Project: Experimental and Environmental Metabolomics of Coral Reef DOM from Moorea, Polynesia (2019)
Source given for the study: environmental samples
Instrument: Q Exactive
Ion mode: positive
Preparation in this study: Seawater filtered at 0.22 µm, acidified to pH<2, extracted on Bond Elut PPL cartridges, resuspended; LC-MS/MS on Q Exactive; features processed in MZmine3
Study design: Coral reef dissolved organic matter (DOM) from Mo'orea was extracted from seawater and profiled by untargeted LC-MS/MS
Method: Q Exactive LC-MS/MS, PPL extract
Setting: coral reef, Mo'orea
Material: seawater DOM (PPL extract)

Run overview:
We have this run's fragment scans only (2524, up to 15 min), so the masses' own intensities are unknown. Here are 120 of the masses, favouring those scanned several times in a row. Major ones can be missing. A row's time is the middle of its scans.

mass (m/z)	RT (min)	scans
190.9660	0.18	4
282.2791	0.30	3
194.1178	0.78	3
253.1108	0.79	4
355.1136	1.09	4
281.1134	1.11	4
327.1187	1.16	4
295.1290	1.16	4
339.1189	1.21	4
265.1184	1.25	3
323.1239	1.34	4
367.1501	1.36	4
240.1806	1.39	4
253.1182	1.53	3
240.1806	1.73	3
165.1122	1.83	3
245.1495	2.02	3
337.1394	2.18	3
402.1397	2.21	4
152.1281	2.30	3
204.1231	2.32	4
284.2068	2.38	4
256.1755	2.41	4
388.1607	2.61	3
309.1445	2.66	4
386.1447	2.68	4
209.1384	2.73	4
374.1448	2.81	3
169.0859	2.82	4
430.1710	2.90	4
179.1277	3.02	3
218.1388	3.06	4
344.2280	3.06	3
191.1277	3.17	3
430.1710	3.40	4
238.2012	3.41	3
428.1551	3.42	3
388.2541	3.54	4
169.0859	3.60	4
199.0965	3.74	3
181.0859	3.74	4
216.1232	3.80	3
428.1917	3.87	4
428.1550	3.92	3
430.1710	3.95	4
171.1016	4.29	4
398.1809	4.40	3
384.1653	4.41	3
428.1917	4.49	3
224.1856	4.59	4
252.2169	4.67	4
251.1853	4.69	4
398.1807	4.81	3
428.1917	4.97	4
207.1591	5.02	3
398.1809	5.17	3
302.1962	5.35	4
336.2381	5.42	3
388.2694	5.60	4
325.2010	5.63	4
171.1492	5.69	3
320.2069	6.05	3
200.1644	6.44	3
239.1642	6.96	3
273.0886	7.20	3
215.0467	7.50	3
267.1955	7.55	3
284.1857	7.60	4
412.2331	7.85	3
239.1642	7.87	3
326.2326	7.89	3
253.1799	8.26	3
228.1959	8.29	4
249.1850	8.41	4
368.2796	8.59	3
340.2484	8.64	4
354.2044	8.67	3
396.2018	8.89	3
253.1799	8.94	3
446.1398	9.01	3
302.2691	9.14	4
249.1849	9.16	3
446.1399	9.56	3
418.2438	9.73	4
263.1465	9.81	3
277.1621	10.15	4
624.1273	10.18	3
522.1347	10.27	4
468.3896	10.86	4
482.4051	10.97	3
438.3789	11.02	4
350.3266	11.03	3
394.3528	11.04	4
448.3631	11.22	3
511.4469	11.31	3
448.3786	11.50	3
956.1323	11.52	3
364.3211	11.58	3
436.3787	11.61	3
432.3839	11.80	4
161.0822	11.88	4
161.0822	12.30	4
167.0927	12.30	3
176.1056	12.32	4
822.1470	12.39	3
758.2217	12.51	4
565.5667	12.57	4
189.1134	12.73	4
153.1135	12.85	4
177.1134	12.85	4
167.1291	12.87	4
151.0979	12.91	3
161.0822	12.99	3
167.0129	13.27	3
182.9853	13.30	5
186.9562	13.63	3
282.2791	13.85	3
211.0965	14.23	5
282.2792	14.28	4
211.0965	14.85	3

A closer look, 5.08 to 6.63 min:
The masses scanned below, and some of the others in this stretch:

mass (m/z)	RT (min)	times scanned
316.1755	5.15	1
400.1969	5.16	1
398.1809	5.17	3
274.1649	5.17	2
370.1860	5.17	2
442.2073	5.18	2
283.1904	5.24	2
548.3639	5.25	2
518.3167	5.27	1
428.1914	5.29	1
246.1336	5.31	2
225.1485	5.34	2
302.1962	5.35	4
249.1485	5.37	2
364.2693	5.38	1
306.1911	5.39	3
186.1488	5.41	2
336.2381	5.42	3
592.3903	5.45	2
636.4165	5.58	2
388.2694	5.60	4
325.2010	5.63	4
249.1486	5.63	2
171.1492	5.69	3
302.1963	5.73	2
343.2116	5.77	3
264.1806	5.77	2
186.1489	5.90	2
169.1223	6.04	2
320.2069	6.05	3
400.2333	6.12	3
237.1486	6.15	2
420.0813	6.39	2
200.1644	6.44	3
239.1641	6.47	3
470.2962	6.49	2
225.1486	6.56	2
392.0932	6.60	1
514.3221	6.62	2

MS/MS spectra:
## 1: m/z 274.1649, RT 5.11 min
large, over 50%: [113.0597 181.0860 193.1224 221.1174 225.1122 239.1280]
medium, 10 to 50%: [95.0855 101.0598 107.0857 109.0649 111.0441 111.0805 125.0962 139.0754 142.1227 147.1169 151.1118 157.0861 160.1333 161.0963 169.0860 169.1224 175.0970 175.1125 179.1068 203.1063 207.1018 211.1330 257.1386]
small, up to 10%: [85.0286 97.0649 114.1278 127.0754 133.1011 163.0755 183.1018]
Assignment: Composition C13H24NO5+; not identified further.
Annotated peaks: 85.0286 C4H5O2+; 95.0855 C7H11+; 97.0649 C6H9O+; 101.0598 C5H9O2+; 107.0857 C8H11+; 109.0649 C7H9O+; 111.0441 C6H7O2+; 111.0805 C7H11O+; 113.0597 C6H9O2+; 125.0962 C8H13O+; 127.0754 C7H11O2+; 133.1011 C10H13+; 139.0754 C8H11O2+; 147.1169 C11H15+; 151.1118 C10H15O+; 157.0861 C8H13O3+; 160.1333 C8H18NO2+; 161.0963 C11H13O+; 163.0755 C10H11O2+; 169.0860 C9H13O3+; 169.1224 C10H17O2+; 175.0970 C8H15O4+ (C5H9NO lost); 175.1125 C12H15O+; 179.1068 C11H15O2+; 181.0860 C10H13O3+; 183.1018 C10H15O3+ (C3H9NO2 lost); 193.1224 C12H17O2+; 203.1063 C13H15O2+; 207.1018 C12H15O3+; 211.1330 C12H19O3+ (CH5NO2 lost); 221.1174 C13H17O3+ (2 H2O + NH3 lost); 225.1122 C12H17O4+; 239.1280 C13H19O4+ (H2O + NH3 lost); 257.1386 C13H21O5+ (NH3 lost)

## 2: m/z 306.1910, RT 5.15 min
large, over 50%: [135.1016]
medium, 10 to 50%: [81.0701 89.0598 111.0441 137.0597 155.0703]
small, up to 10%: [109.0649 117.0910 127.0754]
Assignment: Likely formula C14H24O6 ([M+NH4]+, ion C14H28NO6+).
Annotated peaks: 81.0701 C6H9+; 89.0598 C4H9O2+; 109.0649 C7H9O+; 111.0441 C6H7O2+; 117.0910 C6H13O2+; 127.0754 C7H11O2+; 135.1016 C6H15O3+; 137.0597 C8H9O2+; 155.0703 C8H11O3+

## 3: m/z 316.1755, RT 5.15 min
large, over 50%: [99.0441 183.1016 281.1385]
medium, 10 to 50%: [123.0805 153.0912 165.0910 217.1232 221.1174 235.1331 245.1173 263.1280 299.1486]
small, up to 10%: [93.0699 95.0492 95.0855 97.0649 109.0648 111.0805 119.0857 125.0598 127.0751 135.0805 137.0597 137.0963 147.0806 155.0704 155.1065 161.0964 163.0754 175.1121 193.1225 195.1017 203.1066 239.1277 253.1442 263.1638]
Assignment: Likely formula C15H22O6 ([M+NH4]+, ion C15H26NO6+).
Annotated peaks: 93.0699 C7H9+; 95.0492 C6H7O+; 95.0855 C7H11+; 97.0649 C6H9O+; 99.0441 C5H7O2+; 109.0648 C7H9O+; 111.0805 C7H11O+; 119.0857 C9H11+; 123.0805 C8H11O+; 125.0598 C7H9O2+; 127.0751 C7H11O2+; 135.0805 C9H11O+; 137.0597 C8H9O2+; 137.0963 C9H13O+; 147.0806 C10H11O+; 153.0912 C9H13O2+; 155.0704 C8H11O3+; 155.1065 C9H15O2+; 161.0964 C11H13O+; 163.0754 C10H11O2+; 165.0910 C10H13O2+; 175.1121 C12H15O+; 183.1016 C10H15O3+; 193.1225 C12H17O2+; 195.1017 C11H15O3+; 203.1066 C13H15O2+; 217.1232 C14H17O2+; 221.1174 C13H17O3+; 235.1331 C14H19O3+; 239.1277 C13H19O4+ (C2H7NO2 lost); 245.1173 C15H17O3+; 253.1442 C14H21O4+ (CH5NO2 lost); 263.1280 C15H19O4+ (2 H2O + NH3 lost); 281.1385 C15H21O5+ (H2O + NH3 lost); 299.1486 C15H23O6+ (NH3 lost)

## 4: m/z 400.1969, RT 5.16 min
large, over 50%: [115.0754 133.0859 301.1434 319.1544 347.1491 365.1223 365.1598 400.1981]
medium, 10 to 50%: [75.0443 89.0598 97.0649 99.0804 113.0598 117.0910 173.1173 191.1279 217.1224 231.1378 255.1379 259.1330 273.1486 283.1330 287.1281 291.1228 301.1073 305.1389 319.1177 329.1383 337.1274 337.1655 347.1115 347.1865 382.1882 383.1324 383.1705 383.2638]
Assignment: Composition C19H30NO8+; not identified further.
Annotated peaks: 75.0443 C3H7O2+; 89.0598 C4H9O2+; 97.0649 C6H9O+; 99.0804 C6H11O+; 113.0598 C6H9O2+; 115.0754 C6H11O2+; 117.0910 C6H13O2+; 133.0859 C6H13O3+; 173.1173 C9H17O3+; 191.1279 C9H19O4+; 217.1224 C14H17O2+; 231.1378 C15H19O2+; 255.1379 C17H19O2+; 259.1330 C16H19O3+; 273.1486 C17H21O3+; 283.1330 C18H19O3+; 287.1281 C17H19O4+; 291.1228 C16H19O5+; 301.1073 C17H17O5+; 301.1434 C18H21O4+; 305.1389 C17H21O5+; 319.1177 C17H19O6+; 319.1544 C18H23O5+; 329.1383 C19H21O5+; 337.1274 C17H21O7+; 337.1655 C18H25O6+ (CH5NO2 lost); 347.1491 C19H23O6+ (2 H2O + NH3 lost); 365.1598 C19H25O7+ (H2O + NH3 lost); 383.1705 C19H27O8+ (NH3 lost); 400.1981 C19H30NO8+ precursor

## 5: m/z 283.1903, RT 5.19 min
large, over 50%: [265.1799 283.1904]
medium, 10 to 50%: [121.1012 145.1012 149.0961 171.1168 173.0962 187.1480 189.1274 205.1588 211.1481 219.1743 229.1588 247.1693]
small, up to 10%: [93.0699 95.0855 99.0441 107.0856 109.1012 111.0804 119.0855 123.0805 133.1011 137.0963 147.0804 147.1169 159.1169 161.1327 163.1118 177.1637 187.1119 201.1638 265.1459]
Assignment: Likely formula C16H26O4 ([M+H]+, ion C16H27O4+).
Annotated peaks: 93.0699 C7H9+; 95.0855 C7H11+; 99.0441 C5H7O2+; 107.0856 C8H11+; 109.1012 C8H13+; 111.0804 C7H11O+; 119.0855 C9H11+; 121.1012 C9H13+; 123.0805 C8H11O+; 133.1011 C10H13+; 137.0963 C9H13O+; 145.1012 C11H13+; 147.0804 C10H11O+; 147.1169 C11H15+; 149.0961 C10H13O+; 161.1327 C12H17+; 163.1118 C11H15O+; 171.1168 C13H15+; 177.1637 C13H21+; 187.1119 C13H15O+; 187.1480 C14H19+; 189.1274 C13H17O+; 201.1638 C15H21+; 205.1588 C14H21O+ (C2H6O3 lost); 211.1481 C16H19+; 219.1743 C15H23O+ (CH2O2 + H2O lost); 229.1588 C16H21O+ (3 H2O lost); 247.1693 C16H23O2+ (2 H2O lost); 265.1799 C16H25O3+ (H2O lost); 283.1904 C16H27O4+ precursor

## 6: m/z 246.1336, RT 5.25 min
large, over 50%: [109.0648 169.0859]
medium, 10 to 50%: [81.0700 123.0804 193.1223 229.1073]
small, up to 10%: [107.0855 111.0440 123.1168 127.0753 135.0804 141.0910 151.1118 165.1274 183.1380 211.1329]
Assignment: Likely formula C11H16O5 ([M+NH4]+, ion C11H20NO5+).
Annotated peaks: 81.0700 C6H9+; 107.0855 C8H11+; 109.0648 C7H9O+; 111.0440 C6H7O2+; 123.0804 C8H11O+; 123.1168 C9H15+; 127.0753 C7H11O2+; 135.0804 C9H11O+; 141.0910 C8H13O2+; 151.1118 C10H15O+ (CH5NO4 lost); 169.0859 C9H13O3+ (C2H7NO2 lost); 229.1073 C11H17O5+ (NH3 lost)

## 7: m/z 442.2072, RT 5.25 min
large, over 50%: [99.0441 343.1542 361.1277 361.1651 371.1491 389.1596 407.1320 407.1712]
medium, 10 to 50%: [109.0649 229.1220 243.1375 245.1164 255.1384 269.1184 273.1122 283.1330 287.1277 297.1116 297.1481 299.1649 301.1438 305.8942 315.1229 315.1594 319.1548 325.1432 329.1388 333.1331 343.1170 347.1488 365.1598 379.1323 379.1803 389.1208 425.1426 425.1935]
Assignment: Likely formula C21H28O9 ([M+NH4]+, ion C21H32NO9+).
Annotated peaks: 99.0441 C5H7O2+; 109.0649 C7H9O+; 229.1220 C15H17O2+; 243.1375 C16H19O2+; 245.1164 C15H17O3+; 283.1330 C18H19O3+; 297.1116 C18H17O4+; 297.1481 C19H21O3+; 299.1649 C19H23O3+; 301.1438 C18H21O4+; 315.1229 C18H19O5+; 315.1594 C19H23O4+; 319.1548 C18H23O5+; 325.1432 C20H21O4+; 329.1388 C19H21O5+; 333.1331 C18H21O6+; 343.1170 C19H19O6+; 343.1542 C20H23O5+; 347.1488 C19H23O6+; 361.1277 C19H21O7+; 361.1651 C20H25O6+; 365.1598 C19H25O7+ (C2H7NO2 lost); 371.1491 C21H23O6+; 389.1596 C21H25O7+ (2 H2O + NH3 lost); 407.1712 C21H27O8+ (H2O + NH3 lost)

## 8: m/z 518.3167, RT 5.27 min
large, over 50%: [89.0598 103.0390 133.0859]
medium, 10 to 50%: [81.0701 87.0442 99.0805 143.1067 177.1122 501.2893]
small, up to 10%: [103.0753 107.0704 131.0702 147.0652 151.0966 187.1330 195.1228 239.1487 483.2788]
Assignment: Likely formula C22H44O12 ([M+NH4]+, ion C22H48NO12+).
Annotated peaks: 81.0701 C6H9+; 87.0442 C4H7O2+; 89.0598 C4H9O2+; 99.0805 C6H11O+; 103.0390 C4H7O3+; 103.0753 C5H11O2+; 107.0704 C4H11O3+; 131.0702 C6H11O3+; 133.0859 C6H13O3+; 143.1067 C8H15O2+; 147.0652 C6H11O4+; 151.0966 C6H15O4+; 177.1122 C8H17O4+; 187.1330 C10H19O3+; 195.1228 C8H19O5+; 239.1487 C10H23O6+; 483.2788 C22H43O11+ (H2O + NH3 lost); 501.2893 C22H45O12+ (NH3 lost)

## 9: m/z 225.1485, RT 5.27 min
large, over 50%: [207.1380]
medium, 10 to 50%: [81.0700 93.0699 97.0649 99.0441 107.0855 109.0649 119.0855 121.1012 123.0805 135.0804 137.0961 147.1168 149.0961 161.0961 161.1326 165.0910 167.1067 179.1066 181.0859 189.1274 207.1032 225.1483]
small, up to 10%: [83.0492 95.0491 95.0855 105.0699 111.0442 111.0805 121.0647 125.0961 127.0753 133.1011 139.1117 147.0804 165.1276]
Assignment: Composition C13H21O3+; not identified further.
Annotated peaks: 81.0700 C6H9+; 83.0492 C5H7O+; 93.0699 C7H9+; 95.0491 C6H7O+; 95.0855 C7H11+; 97.0649 C6H9O+; 99.0441 C5H7O2+; 105.0699 C8H9+; 107.0855 C8H11+; 109.0649 C7H9O+; 111.0442 C6H7O2+; 111.0805 C7H11O+; 119.0855 C9H11+; 121.0647 C8H9O+; 121.1012 C9H13+; 123.0805 C8H11O+; 125.0961 C8H13O+; 127.0753 C7H11O2+ (C6H10O lost); 133.1011 C10H13+ (C3H8O3 lost); 135.0804 C9H11O+ (C4H10O2 lost); 137.0961 C9H13O+ (C4H8O2 lost); 139.1117 C9H15O+ (C4H6O2 lost); 147.0804 C10H11O+; 147.1168 C11H15+ (C2H6O3 lost); 149.0961 C10H13O+ (C3H8O2 lost); 161.0961 C11H13O+; 161.1326 C12H17+ (CH2O2 + H2O lost); 165.0910 C10H13O2+ (C3H8O lost); 165.1276 C11H17O+ (C2H4O2 lost); 167.1067 C10H15O2+ (C3H6O lost); 179.1066 C11H15O2+ (C2H6O lost); 181.0859 C10H13O3+ (C3H8 lost); 189.1274 C13H17O+ (2 H2O lost); 207.1380 C13H19O2+ (H2O lost); 225.1483 C13H21O3+ precursor

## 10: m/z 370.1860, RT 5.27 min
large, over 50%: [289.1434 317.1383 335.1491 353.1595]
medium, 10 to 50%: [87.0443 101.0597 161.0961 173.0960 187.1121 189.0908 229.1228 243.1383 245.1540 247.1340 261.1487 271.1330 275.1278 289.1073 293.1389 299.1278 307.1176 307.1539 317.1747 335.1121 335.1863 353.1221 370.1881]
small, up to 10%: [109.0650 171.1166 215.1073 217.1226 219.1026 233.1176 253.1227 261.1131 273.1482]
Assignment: Likely formula C18H24O7 ([M+NH4]+, ion C18H28NO7+).
Annotated peaks: 87.0443 C4H7O2+; 101.0597 C5H9O2+; 109.0650 C7H9O+; 161.0961 C11H13O+; 171.1166 C13H15+; 173.0960 C12H13O+; 187.1121 C13H15O+; 189.0908 C12H13O2+; 217.1226 C14H17O2+; 219.1026 C13H15O3+; 229.1228 C15H17O2+; 233.1176 C14H17O3+; 243.1383 C16H19O2+; 245.1540 C16H21O2+; 247.1340 C15H19O3+; 253.1227 C17H17O2+; 261.1131 C15H17O4+; 261.1487 C16H21O3+; 271.1330 C17H19O3+; 273.1482 C17H21O3+; 275.1278 C16H19O4+; 289.1073 C16H17O5+; 289.1434 C17H21O4+; 293.1389 C16H21O5+ (C2H7NO2 lost); 299.1278 C18H19O4+; 307.1176 C16H19O6+; 307.1539 C17H23O5+ (CH5NO2 lost); 317.1383 C18H21O5+ (2 H2O + NH3 lost); 335.1491 C18H23O6+ (H2O + NH3 lost); 353.1595 C18H25O7+ (NH3 lost); 370.1881 C18H28NO7+ precursor

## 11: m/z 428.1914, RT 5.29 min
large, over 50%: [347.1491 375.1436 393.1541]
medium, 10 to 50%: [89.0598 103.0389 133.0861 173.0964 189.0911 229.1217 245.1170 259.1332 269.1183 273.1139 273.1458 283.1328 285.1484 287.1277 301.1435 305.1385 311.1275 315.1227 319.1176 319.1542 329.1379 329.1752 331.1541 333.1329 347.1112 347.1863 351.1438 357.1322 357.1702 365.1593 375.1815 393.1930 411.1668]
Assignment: Likely formula C20H26O9 ([M+NH4]+, ion C20H30NO9+).
Annotated peaks: 89.0598 C4H9O2+; 103.0389 C4H7O3+; 133.0861 C6H13O3+; 173.0964 C12H13O+; 189.0911 C12H13O2+; 229.1217 C15H17O2+; 245.1170 C15H17O3+; 259.1332 C16H19O3+; 269.1183 C17H17O3+; 283.1328 C18H19O3+; 285.1484 C18H21O3+; 287.1277 C17H19O4+; 301.1435 C18H21O4+; 305.1385 C17H21O5+; 311.1275 C19H19O4+; 315.1227 C18H19O5+; 319.1176 C17H19O6+; 319.1542 C18H23O5+; 329.1379 C19H21O5+; 331.1541 C19H23O5+; 333.1329 C18H21O6+; 347.1491 C19H23O6+; 351.1438 C18H23O7+ (C2H7NO2 lost); 365.1593 C19H25O7+ (CH5NO2 lost); 375.1436 C20H23O7+ (2 H2O + NH3 lost); 393.1541 C20H25O8+ (H2O + NH3 lost)

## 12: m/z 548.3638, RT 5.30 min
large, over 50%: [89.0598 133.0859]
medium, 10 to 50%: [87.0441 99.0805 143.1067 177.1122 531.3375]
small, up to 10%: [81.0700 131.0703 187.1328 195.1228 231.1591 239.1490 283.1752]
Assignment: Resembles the [M+NH4]+ spectrum of undecaethylene glycol (OCCOCCOCCOCCOCCOCCOCCOCCOCCOCCOCCO, m/z 520.3328); the precursor differs by +C2H4. So [M+NH4]+ of C24H50O12. The formula is firmer than the structure.
Annotated peaks: 87.0441 C4H7O2+; 89.0598 C4H9O2+; 131.0703 C6H11O3+; 133.0859 C6H13O3+; 177.1122 C8H17O4+; 531.3375 C24H51O12+ (NH3 lost)

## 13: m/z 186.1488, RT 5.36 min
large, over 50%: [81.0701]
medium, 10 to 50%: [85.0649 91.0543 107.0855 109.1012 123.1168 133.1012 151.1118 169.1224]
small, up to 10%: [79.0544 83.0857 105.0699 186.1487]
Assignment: Composition C10H20NO2+; not identified further.
Annotated peaks: 79.0544 C6H7+; 81.0701 C6H9+; 83.0857 C6H11+; 85.0649 C5H9O+; 91.0543 C7H7+; 105.0699 C8H9+; 107.0855 C8H11+; 109.1012 C8H13+ (C2H7NO2 lost); 123.1168 C9H15+ (CH5NO2 lost); 133.1012 C10H13+ (2 H2O + NH3 lost); 151.1118 C10H15O+ (H2O + NH3 lost); 169.1224 C10H17O2+ (NH3 lost); 186.1487 C10H20NO2+ precursor

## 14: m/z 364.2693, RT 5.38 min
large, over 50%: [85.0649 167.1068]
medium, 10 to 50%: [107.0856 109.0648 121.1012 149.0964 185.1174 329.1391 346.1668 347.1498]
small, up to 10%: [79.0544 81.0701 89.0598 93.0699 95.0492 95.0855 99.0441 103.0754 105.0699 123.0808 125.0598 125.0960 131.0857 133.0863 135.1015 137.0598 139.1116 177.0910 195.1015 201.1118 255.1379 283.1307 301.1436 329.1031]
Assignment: Likely formula C18H34O6 ([M+NH4]+, ion C18H38NO6+).
Annotated peaks: 79.0544 C6H7+; 81.0701 C6H9+; 85.0649 C5H9O+; 89.0598 C4H9O2+; 93.0699 C7H9+; 95.0492 C6H7O+; 95.0855 C7H11+; 99.0441 C5H7O2+; 103.0754 C5H11O2+; 105.0699 C8H9+; 107.0856 C8H11+; 109.0648 C7H9O+; 121.1012 C9H13+; 123.0808 C8H11O+; 125.0598 C7H9O2+; 125.0960 C8H13O+; 131.0857 C10H11+; 133.0863 C6H13O3+; 135.1015 C6H15O3+; 137.0598 C8H9O2+; 139.1116 C9H15O+; 149.0964 C10H13O+; 167.1068 C10H15O2+; 177.0910 C11H13O2+; 185.1174 C10H17O3+; 195.1015 C11H15O3+

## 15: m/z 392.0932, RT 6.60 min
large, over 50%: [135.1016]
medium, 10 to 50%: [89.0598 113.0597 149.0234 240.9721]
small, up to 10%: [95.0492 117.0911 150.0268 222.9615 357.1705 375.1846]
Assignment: Small ions: 135.1016 C6H15O3+, 117.0911 C6H13O2+, 113.0597 C6H9O2+, 95.0492 C6H7O+, 89.0598 C4H9O2+. Tentative formulas, best first: C13H18N3O11+, score 0.19.

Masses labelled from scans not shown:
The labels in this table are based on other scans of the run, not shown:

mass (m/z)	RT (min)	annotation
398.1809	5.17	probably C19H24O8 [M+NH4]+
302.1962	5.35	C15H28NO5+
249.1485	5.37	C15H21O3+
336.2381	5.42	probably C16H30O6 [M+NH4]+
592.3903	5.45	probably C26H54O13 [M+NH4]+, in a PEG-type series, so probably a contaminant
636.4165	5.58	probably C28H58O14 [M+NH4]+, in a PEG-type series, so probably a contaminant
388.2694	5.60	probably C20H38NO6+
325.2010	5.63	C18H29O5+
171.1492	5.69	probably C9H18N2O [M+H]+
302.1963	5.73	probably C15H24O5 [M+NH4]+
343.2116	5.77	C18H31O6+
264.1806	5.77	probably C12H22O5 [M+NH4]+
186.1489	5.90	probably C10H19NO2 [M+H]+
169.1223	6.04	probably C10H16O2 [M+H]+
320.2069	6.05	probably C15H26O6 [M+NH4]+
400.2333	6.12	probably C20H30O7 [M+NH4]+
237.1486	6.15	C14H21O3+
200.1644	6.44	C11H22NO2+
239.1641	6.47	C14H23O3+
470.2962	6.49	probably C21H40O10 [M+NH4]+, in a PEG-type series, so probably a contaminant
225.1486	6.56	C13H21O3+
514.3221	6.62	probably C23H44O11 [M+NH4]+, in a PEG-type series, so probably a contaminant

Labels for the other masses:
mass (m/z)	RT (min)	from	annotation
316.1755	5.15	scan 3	probably C15H22O6 [M+NH4]+
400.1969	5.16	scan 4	C19H30NO8+
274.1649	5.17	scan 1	C13H24NO5+
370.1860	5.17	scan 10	probably C18H24O7 [M+NH4]+
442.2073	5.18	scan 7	probably C21H28O9 [M+NH4]+
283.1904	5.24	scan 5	probably C16H26O4 [M+H]+
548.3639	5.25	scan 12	probably C24H50O12 [M+NH4]+, in a PEG-type series, so probably a contaminant
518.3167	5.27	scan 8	probably C22H44O12 [M+NH4]+
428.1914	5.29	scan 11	probably C20H26O9 [M+NH4]+
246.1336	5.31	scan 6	probably C11H16O5 [M+NH4]+
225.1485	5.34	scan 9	C13H21O3+
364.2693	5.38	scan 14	probably C18H34O6 [M+NH4]+
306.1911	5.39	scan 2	probably C14H24O6 [M+NH4]+
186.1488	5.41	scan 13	C10H20NO2+
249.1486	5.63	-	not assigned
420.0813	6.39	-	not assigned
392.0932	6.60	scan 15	not assigned